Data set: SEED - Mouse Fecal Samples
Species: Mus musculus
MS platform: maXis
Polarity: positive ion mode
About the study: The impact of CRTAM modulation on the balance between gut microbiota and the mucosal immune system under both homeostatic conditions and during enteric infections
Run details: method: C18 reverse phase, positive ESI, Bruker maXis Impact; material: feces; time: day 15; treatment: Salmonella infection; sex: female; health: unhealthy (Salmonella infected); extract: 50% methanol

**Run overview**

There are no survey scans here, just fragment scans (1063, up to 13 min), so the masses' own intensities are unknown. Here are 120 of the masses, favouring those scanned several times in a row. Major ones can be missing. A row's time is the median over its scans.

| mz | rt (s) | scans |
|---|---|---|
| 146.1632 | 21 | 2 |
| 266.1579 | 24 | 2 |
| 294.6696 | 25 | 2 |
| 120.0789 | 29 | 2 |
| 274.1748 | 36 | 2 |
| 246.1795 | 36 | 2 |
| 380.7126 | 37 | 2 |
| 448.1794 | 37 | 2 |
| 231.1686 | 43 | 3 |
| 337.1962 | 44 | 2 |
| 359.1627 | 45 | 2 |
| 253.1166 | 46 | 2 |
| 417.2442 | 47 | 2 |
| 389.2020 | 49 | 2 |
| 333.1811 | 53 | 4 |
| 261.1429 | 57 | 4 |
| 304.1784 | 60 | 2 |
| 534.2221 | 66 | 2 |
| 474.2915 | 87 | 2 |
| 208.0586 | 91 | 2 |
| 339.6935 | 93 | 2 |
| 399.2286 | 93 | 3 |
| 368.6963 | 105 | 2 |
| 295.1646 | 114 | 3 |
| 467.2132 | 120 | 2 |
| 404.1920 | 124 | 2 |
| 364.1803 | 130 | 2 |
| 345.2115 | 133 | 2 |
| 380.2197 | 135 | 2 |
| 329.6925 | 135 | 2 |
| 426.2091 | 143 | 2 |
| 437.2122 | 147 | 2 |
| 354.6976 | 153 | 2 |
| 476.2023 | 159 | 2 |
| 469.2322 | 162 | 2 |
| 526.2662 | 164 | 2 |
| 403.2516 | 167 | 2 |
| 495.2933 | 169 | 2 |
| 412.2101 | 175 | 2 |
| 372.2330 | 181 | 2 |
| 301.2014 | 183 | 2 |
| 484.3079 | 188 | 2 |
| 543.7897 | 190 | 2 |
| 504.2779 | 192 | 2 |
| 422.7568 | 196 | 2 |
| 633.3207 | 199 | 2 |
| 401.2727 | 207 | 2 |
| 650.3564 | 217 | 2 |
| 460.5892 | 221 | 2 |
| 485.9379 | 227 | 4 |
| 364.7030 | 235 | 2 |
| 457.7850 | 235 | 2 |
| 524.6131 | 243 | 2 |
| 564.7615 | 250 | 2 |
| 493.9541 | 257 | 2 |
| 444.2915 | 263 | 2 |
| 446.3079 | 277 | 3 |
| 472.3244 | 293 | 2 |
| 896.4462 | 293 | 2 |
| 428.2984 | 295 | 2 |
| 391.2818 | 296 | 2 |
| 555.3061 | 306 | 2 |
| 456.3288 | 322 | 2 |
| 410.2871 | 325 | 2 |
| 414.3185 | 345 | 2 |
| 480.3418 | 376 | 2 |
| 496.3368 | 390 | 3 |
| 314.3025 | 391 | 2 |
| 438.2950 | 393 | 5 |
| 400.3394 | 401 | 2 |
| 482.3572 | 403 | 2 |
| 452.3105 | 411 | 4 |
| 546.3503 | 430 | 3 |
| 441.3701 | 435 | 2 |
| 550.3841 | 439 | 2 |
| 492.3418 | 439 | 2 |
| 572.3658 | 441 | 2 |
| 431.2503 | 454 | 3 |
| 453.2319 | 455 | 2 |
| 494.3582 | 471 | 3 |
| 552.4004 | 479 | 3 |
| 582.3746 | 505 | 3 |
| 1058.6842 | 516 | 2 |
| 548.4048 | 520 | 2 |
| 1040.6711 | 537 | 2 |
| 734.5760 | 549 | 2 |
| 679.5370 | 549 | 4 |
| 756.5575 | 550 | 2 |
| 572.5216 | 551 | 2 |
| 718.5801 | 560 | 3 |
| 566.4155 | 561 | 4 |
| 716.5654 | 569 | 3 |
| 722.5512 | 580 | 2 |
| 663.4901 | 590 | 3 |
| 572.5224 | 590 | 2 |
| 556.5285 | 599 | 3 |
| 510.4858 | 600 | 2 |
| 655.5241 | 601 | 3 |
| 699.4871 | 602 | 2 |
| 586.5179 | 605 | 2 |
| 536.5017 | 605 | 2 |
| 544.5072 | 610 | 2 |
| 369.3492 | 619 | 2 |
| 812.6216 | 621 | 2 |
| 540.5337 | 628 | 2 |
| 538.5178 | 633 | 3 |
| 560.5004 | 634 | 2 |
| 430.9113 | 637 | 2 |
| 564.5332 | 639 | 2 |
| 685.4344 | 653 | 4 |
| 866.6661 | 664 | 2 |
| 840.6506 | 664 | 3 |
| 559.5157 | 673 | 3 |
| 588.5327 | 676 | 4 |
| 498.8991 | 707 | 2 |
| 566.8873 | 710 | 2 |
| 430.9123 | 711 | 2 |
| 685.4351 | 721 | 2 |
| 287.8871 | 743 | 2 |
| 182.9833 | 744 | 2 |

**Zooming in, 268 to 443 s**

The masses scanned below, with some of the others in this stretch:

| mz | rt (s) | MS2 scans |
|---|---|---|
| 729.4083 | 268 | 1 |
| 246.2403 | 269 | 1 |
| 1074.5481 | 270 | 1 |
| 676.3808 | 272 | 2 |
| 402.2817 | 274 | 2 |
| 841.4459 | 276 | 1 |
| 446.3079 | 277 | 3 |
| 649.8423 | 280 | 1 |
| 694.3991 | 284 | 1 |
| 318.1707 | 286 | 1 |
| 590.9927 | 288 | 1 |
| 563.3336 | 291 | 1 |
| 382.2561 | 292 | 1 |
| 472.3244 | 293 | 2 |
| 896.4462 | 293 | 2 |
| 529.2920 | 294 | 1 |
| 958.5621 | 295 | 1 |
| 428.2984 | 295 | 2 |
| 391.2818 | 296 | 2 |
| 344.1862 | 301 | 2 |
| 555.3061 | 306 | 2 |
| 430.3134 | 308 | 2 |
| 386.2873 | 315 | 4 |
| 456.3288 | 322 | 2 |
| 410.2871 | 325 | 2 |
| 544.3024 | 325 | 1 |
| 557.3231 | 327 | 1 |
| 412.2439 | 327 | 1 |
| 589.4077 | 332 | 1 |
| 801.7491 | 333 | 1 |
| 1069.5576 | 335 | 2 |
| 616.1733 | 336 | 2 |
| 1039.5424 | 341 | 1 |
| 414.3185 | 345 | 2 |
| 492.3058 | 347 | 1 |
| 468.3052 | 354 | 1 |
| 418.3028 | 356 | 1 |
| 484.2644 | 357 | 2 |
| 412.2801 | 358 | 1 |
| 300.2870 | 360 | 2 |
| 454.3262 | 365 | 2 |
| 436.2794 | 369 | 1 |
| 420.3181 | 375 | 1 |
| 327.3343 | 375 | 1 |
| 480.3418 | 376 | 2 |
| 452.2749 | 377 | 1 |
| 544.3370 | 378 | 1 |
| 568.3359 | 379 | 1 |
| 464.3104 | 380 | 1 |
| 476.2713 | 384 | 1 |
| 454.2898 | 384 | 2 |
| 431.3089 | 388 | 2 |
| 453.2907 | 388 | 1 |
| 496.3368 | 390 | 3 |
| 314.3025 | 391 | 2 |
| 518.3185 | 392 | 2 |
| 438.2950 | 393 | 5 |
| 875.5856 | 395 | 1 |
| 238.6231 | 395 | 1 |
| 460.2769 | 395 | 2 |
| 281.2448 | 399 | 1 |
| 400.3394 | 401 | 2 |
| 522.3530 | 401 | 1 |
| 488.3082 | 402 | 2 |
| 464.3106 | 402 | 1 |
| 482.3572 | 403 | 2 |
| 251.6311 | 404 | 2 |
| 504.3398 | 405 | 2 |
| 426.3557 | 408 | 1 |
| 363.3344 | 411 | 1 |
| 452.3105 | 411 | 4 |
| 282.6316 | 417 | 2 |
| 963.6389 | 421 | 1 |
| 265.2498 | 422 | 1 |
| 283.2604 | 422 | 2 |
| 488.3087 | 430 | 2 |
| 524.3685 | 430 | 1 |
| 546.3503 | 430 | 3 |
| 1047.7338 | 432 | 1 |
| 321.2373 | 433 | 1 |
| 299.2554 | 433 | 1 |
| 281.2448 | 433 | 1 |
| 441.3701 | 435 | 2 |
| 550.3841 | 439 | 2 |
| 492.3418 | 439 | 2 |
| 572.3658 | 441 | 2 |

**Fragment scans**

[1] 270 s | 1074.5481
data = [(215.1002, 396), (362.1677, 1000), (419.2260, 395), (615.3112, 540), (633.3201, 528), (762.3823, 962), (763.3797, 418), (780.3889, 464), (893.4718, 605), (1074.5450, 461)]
Tentative composition C52H84NO22+. This ion alone may not settle the call.
Peak assignments: 1074.5450 C52H84NO22+ precursor; 780.3889 C36H62NO17+; 763.3797 C40H59O14+; 762.3823 C36H60NO16+; 633.3201 C34H49O11+; 419.2260 C20H35O9+

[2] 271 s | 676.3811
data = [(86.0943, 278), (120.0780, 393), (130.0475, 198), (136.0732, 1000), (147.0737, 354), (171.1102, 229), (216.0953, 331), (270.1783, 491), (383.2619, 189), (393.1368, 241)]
Small ions: 147.0737 C5H11N2O3+, 86.0943 C5H12N+. Often a marker: 86.0943 (leucine or isoleucine immonium); isomers are possible.

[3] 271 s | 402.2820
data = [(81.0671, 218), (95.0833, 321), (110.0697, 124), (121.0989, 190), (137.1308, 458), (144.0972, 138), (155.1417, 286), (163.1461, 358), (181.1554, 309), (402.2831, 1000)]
The ion is C21H40NO6+.
Peak assignments: 402.2831 C21H40NO6+ precursor; 181.1554 C12H21O+; 163.1461 C12H19+; 155.1417 C10H19O+; 137.1308 C10H17+; 121.0989 C9H13+; 95.0833 C7H11+

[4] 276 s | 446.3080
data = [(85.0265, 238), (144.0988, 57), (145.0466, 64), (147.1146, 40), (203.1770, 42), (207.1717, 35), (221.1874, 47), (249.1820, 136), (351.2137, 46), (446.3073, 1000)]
The ion is C23H44NO7+.
Peak assignments: 446.3073 C23H44NO7+ precursor; 351.2137 C20H31O5+; 221.1874 C15H25O+; 207.1717 C14H23O+; 203.1770 C15H23+; 147.1146 C11H15+; 145.0466 C6H9O4+; 85.0265 C4H5O2+

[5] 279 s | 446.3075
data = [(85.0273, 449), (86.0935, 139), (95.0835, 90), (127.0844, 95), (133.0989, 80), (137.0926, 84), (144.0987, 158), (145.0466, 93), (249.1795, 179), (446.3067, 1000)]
Tentatively the lipid CAR 16:1;O3 (C23H43NO7, [M+H]+). This scan alone may not settle the call.
Peak assignments: 446.3067 C23H44NO7+ precursor; 145.0466 C6H9O4+; 133.0989 C10H13+; 95.0835 C7H11+; 85.0273 C4H5O2+

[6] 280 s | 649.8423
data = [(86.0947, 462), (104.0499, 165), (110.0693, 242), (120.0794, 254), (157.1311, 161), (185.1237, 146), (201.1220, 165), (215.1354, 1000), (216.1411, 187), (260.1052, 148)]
Small ions: 86.0947 C5H12N+. Often a marker: 86.0947 (leucine or isoleucine immonium); isomers are possible.

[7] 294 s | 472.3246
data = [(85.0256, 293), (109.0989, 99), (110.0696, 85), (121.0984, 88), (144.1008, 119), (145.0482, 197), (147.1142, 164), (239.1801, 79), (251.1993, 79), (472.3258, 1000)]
The ion is C25H46NO7+. Likely class: Fatty Acyls. This scan alone may not settle the call.
Peak assignments: 472.3258 C25H46NO7+ precursor; 251.1993 C16H27O2+; 239.1801 C18H23+; 147.1142 C11H15+; 145.0482 C6H9O4+; 144.1008 C7H14NO2+; 121.0984 C9H13+; 109.0989 C8H13+

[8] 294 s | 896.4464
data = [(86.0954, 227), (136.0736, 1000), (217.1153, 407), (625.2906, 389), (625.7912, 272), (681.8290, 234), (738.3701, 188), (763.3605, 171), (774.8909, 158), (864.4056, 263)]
Small ions: 86.0954 C5H12N+. Often a marker: 86.0954 (leucine or isoleucine immonium); isomers are possible.

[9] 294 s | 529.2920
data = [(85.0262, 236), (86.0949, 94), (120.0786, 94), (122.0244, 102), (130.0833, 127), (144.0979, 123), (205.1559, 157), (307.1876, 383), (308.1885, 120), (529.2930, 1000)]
Small ions: 86.0949 C5H12N+. Often a marker: 86.0949 (leucine or isoleucine immonium); isomers are possible.

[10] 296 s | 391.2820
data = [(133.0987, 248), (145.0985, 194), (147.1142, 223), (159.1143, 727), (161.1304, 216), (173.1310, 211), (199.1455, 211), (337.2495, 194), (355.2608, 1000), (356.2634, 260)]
Tentative composition C24H39O4+.
Peak assignments: 355.2608 C24H35O2+; 337.2495 C24H33O+; 199.1455 C15H19+; 173.1310 C13H17+; 161.1304 C12H17+; 159.1143 C12H15+; 147.1142 C11H15+; 145.0985 C11H13+; 133.0987 C10H13+

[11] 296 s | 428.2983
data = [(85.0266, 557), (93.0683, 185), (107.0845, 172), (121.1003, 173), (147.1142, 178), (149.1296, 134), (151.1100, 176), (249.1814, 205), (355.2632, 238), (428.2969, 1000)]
Level 3: CAR 16:2;O2 | C23H41NO6 | [M+H]+.
Peak assignments: 428.2969 C23H42NO6+ precursor; 249.1814 C16H25O2+; 151.1100 C10H15O+; 149.1296 C11H17+; 147.1142 C11H15+; 121.1003 C9H13+; 107.0845 C8H11+; 93.0683 C7H9+; 85.0266 C4H5O2+

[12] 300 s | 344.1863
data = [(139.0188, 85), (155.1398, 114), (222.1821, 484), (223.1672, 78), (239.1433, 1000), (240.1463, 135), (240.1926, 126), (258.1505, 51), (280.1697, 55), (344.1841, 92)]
Tentative composition C17H30NO4S+.
Peak assignments: 344.1841 C17H30NO4S+ precursor; 280.1697 C16H26NOS+; 258.1505 C13H24NO2S+; 240.1926 C14H26NO2+; 223.1672 C14H23O2+; 222.1821 C14H24NO+; 139.0188 C7H7OS+

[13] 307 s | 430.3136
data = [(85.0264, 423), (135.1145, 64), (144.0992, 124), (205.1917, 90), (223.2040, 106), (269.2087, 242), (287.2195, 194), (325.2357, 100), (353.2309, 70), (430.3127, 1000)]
CAR 16:1;O2, C23H43NO6, [M+H]+; acylcarnitine by its class-specific fragments. The places of the oxygens and of any double bond are not determined.
Peak assignments: 430.3127 C23H44NO6+ precursor; 353.2309 C20H33O5+; 325.2357 C19H33O4+; 287.2195 C16H31O4+; 269.2087 C16H29O3+; 223.2040 C15H27O+; 205.1917 C15H25+; 144.0992 C7H14NO2+; 135.1145 C10H15+; 85.0264 C4H5O2+

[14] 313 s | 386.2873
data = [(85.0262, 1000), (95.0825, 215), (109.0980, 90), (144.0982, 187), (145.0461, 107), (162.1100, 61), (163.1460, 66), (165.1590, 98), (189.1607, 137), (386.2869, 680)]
The ion is C21H40NO5+.
Peak assignments: 386.2869 C21H40NO5+ precursor; 189.1607 C14H21+; 163.1460 C12H19+; 162.1100 C7H16NO3+; 85.0262 C4H5O2+

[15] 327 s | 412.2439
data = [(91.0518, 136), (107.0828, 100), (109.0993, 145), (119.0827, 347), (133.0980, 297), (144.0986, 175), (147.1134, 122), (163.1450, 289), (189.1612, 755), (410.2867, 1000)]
The ion is C18H39NO7P+. This scan alone may not settle the call.

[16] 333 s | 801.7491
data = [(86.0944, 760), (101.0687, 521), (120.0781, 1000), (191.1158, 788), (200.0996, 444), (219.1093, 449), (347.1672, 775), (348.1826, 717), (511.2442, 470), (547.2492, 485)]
Small ions: 101.0687 C4H9N2O+, 86.0944 C5H12N+. Often a marker: 86.0944 (leucine or isoleucine immonium); isomers are possible.

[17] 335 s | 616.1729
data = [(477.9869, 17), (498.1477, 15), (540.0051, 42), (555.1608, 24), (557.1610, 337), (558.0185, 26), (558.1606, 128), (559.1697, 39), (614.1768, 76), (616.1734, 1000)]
Ranked ion formulas (unconfirmed): C28H30N3O13+, score 0.17.

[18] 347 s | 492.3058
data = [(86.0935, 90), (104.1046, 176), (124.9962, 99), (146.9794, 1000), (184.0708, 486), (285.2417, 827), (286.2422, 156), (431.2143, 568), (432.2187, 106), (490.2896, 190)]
The ion is C24H47NO7P+.

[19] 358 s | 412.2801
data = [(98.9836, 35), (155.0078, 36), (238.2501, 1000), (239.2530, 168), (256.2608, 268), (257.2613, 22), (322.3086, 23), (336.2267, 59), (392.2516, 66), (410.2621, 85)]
Ranked ion formulas (unconfirmed): C19H43NO6P+, score 0.42.

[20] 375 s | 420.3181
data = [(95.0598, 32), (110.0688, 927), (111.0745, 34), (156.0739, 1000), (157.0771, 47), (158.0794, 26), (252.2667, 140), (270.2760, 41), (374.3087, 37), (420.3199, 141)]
Tentatively the lipid FA 18:1 amide of histidine (C24H41N3O3, [M+H]+).
Peak assignments: 420.3199 C24H42N3O3+ precursor; 270.2760 C17H36NO+; 252.2667 C17H34N+; 156.0739 C6H10N3O2+; 110.0688 C5H8N3+

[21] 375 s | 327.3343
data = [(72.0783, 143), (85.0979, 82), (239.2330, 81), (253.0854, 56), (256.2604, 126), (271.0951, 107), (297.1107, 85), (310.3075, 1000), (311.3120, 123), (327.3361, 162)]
Precursor loses NH3 to 310.3075. Ranked ion formulas (unconfirmed): C20H43N2O+, score 0.77. The first would be C20H42N2O as [M+H]+. Assuming C20H43N2O+: assigned ions: 310.3075 C20H40NO+, 256.2604 C16H34NO+, 239.2330 C16H31O+. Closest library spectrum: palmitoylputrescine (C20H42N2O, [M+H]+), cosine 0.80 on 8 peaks; too weak to name it.

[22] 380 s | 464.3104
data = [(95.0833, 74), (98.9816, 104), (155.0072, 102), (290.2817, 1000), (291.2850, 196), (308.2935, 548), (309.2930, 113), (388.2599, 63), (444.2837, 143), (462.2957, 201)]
C23H47NO6P+; most likely C23H46NO6P as [M+H]+. No structure assigned. Likely class: Glycerophospholipids.
Peak assignments: 388.2599 C20H39NO4P+; 308.2935 C20H38NO+; 290.2817 C20H36N+; 98.9816 H4O4P+; 95.0833 C7H11+

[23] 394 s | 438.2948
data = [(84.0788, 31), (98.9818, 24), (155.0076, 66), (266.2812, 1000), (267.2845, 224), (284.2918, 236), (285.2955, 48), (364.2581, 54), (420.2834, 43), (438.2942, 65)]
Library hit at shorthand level: LPE O-16:1 | C21H44NO6P | [M+H]+. Double-bond position and branching are not determined.
Peak assignments: 438.2942 C21H45NO6P+ precursor; 266.2812 C18H36N+; 155.0076 C3H8O5P+; 98.9818 H4O4P+; 84.0788 C5H10N+

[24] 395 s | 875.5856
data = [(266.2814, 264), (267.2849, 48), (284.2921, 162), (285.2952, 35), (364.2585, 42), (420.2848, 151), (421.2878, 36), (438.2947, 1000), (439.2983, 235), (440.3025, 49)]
Comes out with scan 23, and the two masses fit one molecule, C21H44NO6P, as [M+H]+ there and [2M+H]+ here. The ion is then C42H89N2O12P2+.
Peak assignments: 284.2921 C18H38NO+; 266.2814 C18H36N+

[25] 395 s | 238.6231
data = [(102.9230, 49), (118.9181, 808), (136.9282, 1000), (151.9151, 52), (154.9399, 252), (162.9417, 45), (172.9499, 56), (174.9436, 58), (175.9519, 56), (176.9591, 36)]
Reads as inorganic or metal-containing ion.

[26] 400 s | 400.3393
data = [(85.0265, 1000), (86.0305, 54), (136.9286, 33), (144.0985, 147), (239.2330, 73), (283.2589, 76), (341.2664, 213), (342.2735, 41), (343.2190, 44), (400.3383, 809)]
The ion is C23H46NO4+.
Peak assignments: 400.3383 C23H46NO4+ precursor; 341.2664 C20H37O4+; 283.2589 C18H35O2+; 239.2330 C16H31O+; 85.0265 C4H5O2+

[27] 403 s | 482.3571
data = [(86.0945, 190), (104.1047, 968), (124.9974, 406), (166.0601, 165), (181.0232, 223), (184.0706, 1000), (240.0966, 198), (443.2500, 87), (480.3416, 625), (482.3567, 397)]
[M+H]+ of C24H52NO6P. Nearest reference: LPC O-16:0; the fit is partial. The spectrum gives chain length, not branching or attachment site.
Peak assignments: 482.3567 C24H53NO6P+ precursor; 240.0966 C8H19NO5P+; 184.0706 C5H15NO4P+; 181.0232 C5H10O5P+; 124.9974 C2H6O4P+; 104.1047 C5H14NO+

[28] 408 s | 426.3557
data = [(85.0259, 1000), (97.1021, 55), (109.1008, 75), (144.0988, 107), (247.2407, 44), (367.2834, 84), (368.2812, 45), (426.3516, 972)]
The ion is C25H48NO4+.
Peak assignments: 426.3516 C25H48NO4+ precursor; 367.2834 C22H39O4+; 247.2407 C18H31+; 109.1008 C8H13+; 97.1021 C7H13+; 85.0259 C4H5O2+

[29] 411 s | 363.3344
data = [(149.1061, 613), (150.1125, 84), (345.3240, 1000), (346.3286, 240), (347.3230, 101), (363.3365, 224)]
C23H43N2O+; most likely C23H42N2O as [M+H]+. No structure assigned.
Peak assignments: 363.3365 C23H43N2O+ precursor; 345.3240 C23H41N2+; 149.1061 C9H13N2+

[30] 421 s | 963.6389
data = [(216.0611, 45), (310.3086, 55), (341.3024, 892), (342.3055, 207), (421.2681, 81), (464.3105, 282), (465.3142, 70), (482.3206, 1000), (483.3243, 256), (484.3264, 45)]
The ion is C46H97N2O14P2+.
Peak assignments: 310.3086 C20H40NO+; 216.0611 C5H15NO6P+

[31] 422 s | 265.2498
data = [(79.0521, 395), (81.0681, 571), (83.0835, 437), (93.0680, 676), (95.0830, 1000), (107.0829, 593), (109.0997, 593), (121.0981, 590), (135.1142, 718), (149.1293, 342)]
The ion is C18H33O+.
Peak assignments: 135.1142 C10H15+; 109.0997 C8H13+; 107.0829 C8H11+; 95.0830 C7H11+; 93.0680 C7H9+; 83.0835 C6H11+; 81.0681 C6H9+; 79.0521 C6H7+

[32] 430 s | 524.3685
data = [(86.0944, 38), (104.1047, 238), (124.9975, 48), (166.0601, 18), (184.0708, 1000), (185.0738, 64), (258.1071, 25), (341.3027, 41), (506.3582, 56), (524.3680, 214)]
[M+H]+ of LPC 18:0, C26H54NO7P (rule-based lipid annotation).
Peak assignments: 524.3680 C26H55NO7P+ precursor; 506.3582 C26H53NO6P+; 341.3027 C21H41O3+; 184.0708 C5H15NO4P+; 124.9975 C2H6O4P+; 104.1047 C5H14NO+

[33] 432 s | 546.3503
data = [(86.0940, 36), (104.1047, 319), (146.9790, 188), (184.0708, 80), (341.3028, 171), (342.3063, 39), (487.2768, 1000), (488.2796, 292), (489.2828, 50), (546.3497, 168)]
Appears at about the same time as scan 32, and the two masses fit one molecule, C26H54NO7P, as [M+H]+ there and [M+Na]+ here. [M+Na]+ of LPC 18:0, C26H54NO7P; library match, given at the level the spectrum supports. Branching and the place of the chain on the backbone are not determined.
Peak assignments: 546.3497 C26H54NNaO7P+ precursor; 487.2768 C23H45NaO7P+; 341.3028 C21H41O3+; 104.1047 C5H14NO+; 86.0940 C5H12N+

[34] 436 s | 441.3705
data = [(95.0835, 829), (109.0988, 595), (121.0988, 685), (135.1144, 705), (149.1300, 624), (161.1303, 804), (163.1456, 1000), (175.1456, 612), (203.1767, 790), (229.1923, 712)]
[M+H]+ of Soyaspongenol C (C30H48O2); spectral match. CC1(C)C=CC2(C)CCC3(C)C(=CCC4C5(C)CCC(O)C(C)(CO)C5CCC43C)C2C1.
Peak assignments: 229.1923 C17H25+; 203.1767 C15H23+; 175.1456 C13H19+; 163.1456 C12H19+; 161.1303 C12H17+; 149.1300 C11H17+; 135.1144 C10H15+; 121.0988 C9H13+; 109.0988 C8H13+; 95.0835 C7H11+

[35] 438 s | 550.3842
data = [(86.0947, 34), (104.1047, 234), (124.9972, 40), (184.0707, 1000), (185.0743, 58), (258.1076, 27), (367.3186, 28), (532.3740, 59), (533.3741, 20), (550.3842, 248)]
Lipid: LPC 20:1 (C28H56NO7P, [M+H]+).
Peak assignments: 550.3842 C28H57NO7P+ precursor; 532.3740 C28H55NO6P+; 184.0707 C5H15NO4P+; 124.9972 C2H6O4P+; 104.1047 C5H14NO+

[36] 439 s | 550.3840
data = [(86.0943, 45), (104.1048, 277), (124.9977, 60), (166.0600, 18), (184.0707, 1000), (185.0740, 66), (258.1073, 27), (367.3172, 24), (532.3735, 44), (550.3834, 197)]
Level 3: LPC 20:1 | C28H56NO7P | [M+H]+. Double-bond position and branching are not determined.
Peak assignments: 550.3834 C28H57NO7P+ precursor; 532.3735 C28H55NO6P+; 184.0707 C5H15NO4P+; 124.9977 C2H6O4P+; 104.1048 C5H14NO+; 86.0943 C5H12N+

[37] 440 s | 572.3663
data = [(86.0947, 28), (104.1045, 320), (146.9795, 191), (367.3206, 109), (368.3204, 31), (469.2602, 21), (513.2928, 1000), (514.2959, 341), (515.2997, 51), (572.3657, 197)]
Appears at about the same time as scan 35, and the two masses fit one molecule, C28H56NO7P, as [M+H]+ there and [M+Na]+ here. That would make the ion C28H56NNaO7P+.
Peak assignments: 572.3657 C28H56NNaO7P+ precursor; 513.2928 C25H47NaO7P+; 146.9795 C2H5NaO4P+; 104.1045 C5H14NO+

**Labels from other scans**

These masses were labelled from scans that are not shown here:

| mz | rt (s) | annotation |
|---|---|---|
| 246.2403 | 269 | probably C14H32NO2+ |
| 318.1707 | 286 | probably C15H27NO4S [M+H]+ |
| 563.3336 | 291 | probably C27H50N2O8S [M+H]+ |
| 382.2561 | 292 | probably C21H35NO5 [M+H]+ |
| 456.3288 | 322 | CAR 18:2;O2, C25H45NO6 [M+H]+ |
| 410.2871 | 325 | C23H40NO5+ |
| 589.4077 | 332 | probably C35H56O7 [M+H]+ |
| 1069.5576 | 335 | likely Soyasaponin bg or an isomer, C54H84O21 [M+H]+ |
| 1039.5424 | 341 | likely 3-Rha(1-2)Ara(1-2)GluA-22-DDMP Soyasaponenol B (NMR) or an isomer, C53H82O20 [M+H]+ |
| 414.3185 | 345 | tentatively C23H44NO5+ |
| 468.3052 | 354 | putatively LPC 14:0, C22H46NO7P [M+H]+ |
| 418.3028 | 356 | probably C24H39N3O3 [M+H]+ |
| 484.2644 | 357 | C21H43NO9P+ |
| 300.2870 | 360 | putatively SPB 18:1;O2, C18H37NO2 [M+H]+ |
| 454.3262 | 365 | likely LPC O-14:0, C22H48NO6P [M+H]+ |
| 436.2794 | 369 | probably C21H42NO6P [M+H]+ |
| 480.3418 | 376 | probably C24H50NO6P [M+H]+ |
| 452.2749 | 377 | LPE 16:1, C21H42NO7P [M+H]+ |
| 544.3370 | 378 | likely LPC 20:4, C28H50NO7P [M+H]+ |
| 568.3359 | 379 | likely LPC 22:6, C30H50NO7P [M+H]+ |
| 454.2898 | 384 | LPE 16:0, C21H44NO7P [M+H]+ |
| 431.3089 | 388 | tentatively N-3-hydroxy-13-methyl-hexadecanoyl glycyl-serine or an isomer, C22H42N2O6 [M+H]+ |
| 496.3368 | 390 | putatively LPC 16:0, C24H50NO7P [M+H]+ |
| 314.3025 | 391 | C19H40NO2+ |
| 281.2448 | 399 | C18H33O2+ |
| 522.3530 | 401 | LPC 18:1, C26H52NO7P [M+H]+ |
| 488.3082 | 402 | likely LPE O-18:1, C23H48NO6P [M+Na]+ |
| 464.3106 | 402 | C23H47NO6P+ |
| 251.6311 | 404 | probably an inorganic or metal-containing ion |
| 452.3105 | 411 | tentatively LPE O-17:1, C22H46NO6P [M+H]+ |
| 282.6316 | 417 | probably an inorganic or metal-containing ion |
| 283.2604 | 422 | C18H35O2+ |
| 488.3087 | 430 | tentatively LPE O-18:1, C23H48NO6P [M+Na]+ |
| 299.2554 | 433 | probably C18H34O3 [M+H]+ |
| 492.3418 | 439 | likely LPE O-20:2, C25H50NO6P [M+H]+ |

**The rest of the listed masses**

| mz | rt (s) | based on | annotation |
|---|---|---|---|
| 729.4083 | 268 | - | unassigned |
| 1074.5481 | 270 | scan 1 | tentatively C52H84NO22+ |
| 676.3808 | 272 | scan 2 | unassigned |
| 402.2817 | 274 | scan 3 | C21H40NO6+ |
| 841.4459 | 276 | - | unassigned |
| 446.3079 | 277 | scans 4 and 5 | tentatively CAR 16:1;O3, C23H43NO7 [M+H]+ |
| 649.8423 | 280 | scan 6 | unassigned |
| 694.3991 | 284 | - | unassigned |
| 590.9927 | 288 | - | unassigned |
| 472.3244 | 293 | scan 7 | probably C25H46NO7+ |
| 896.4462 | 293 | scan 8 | unassigned |
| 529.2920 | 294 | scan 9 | unassigned |
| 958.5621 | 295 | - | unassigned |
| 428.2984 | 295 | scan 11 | CAR 16:2;O2, C23H41NO6 [M+H]+ |
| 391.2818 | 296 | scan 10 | tentatively C24H39O4+ |
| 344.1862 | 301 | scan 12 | tentatively C17H30NO4S+ |
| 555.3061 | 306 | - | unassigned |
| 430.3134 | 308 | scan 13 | CAR 16:1;O2, C23H43NO6 [M+H]+ |
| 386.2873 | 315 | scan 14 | C21H40NO5+ |
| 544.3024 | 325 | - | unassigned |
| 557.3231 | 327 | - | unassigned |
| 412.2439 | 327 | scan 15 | probably C18H39NO7P+ |
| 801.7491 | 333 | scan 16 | unassigned |
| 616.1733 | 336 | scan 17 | unassigned |
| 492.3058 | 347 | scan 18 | probably C24H47NO7P+ |
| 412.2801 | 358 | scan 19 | unassigned |
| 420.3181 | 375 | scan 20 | tentatively FA 18:1 amide of histidine, C24H41N3O3 [M+H]+ |
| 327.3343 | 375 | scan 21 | unassigned |
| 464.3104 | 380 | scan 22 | probably C23H46NO6P [M+H]+ |
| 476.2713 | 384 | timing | probably [M+Na]+ of the molecule that gives 454.2898 (LPE 16:0) |
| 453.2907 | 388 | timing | probably [M+Na]+ of the molecule that gives 431.3089 (C22H42N2O6) |
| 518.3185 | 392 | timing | probably [M+Na]+ of the molecule that gives 496.3368 (putatively LPC 16:0) |
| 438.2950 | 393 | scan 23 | putatively LPE O-16:1, C21H44NO6P [M+H]+ |
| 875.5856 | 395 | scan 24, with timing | probably [2M+H]+ of the molecule that gives 438.2950 (putatively LPE O-16:1) |
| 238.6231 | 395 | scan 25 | probably an inorganic or metal-containing ion |
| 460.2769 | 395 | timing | probably [M+Na]+ of the molecule that gives 438.2950 (putatively LPE O-16:1) |
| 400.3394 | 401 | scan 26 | C23H46NO4+ |
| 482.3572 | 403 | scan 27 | tentatively LPC O-16:0 or an isomer, C24H52NO6P [M+H]+ |
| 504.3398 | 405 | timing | probably [M+Na]+ of the molecule that gives 482.3572 (tentatively LPC O-16:0 or an isomer) |
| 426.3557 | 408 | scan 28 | C25H48NO4+ |
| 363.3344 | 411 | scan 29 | probably C23H42N2O [M+H]+ |
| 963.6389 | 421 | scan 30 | C46H97N2O14P2+ |
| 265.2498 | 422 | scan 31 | C18H33O+ |
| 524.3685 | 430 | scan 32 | LPC 18:0, C26H54NO7P [M+H]+ |
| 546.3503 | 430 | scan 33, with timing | probably [M+Na]+ of the molecule that gives 524.3685 (LPC 18:0) |
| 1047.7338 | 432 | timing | probably [2M+H]+ of the molecule that gives 524.3685 (LPC 18:0) |
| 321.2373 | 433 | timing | probably [M+Na]+ of the molecule that gives 299.2554 (C18H34O3) |
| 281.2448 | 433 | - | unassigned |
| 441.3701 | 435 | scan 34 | putatively Soyaspongenol C, C30H48O2 [M+H]+ |
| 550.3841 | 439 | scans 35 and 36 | LPC 20:1, C28H56NO7P [M+H]+ |
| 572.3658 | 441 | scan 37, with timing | probably [M+Na]+ of the molecule that gives 550.3841 (LPC 20:1) |

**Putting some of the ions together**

- At 384 s, 2 masses probably come from one molecule, LPE 16:0 (C21H44NO7P): 454.2898 [M+H]+ and 476.2713 [M+Na]+.
- At 388 s, 2 masses probably come from one molecule, tentatively N-3-hydroxy-13-methyl-hexadecanoyl glycyl-serine or an isomer (C22H42N2O6): 431.3089 [M+H]+ and 453.2907 [M+Na]+.
- At 390 s, 2 masses probably come from one molecule, putatively LPC 16:0 (C24H50NO7P): 496.3368 [M+H]+ and 518.3185 [M+Na]+.
- At 393 s, 3 masses probably come from one molecule, putatively LPE O-16:1 (C21H44NO6P): 438.2950 [M+H]+, 460.2769 [M+Na]+ and 875.5856 [2M+H]+.
- At 403 s, 2 masses probably come from one molecule, tentatively LPC O-16:0 or an isomer (C24H52NO6P): 482.3572 [M+H]+ and 504.3398 [M+Na]+.
- At 430 s, 3 masses probably come from one molecule, LPC 18:0 (C26H54NO7P): 524.3685 [M+H]+, 546.3503 [M+Na]+ and 1047.7338 [2M+H]+.
- At 433 s, 2 masses probably come from one molecule, C18H34O3: 299.2554 [M+H]+ and 321.2373 [M+Na]+.
- At 439 s, 2 masses probably come from one molecule, LPC 20:1 (C28H56NO7P): 550.3841 [M+H]+ and 572.3658 [M+Na]+.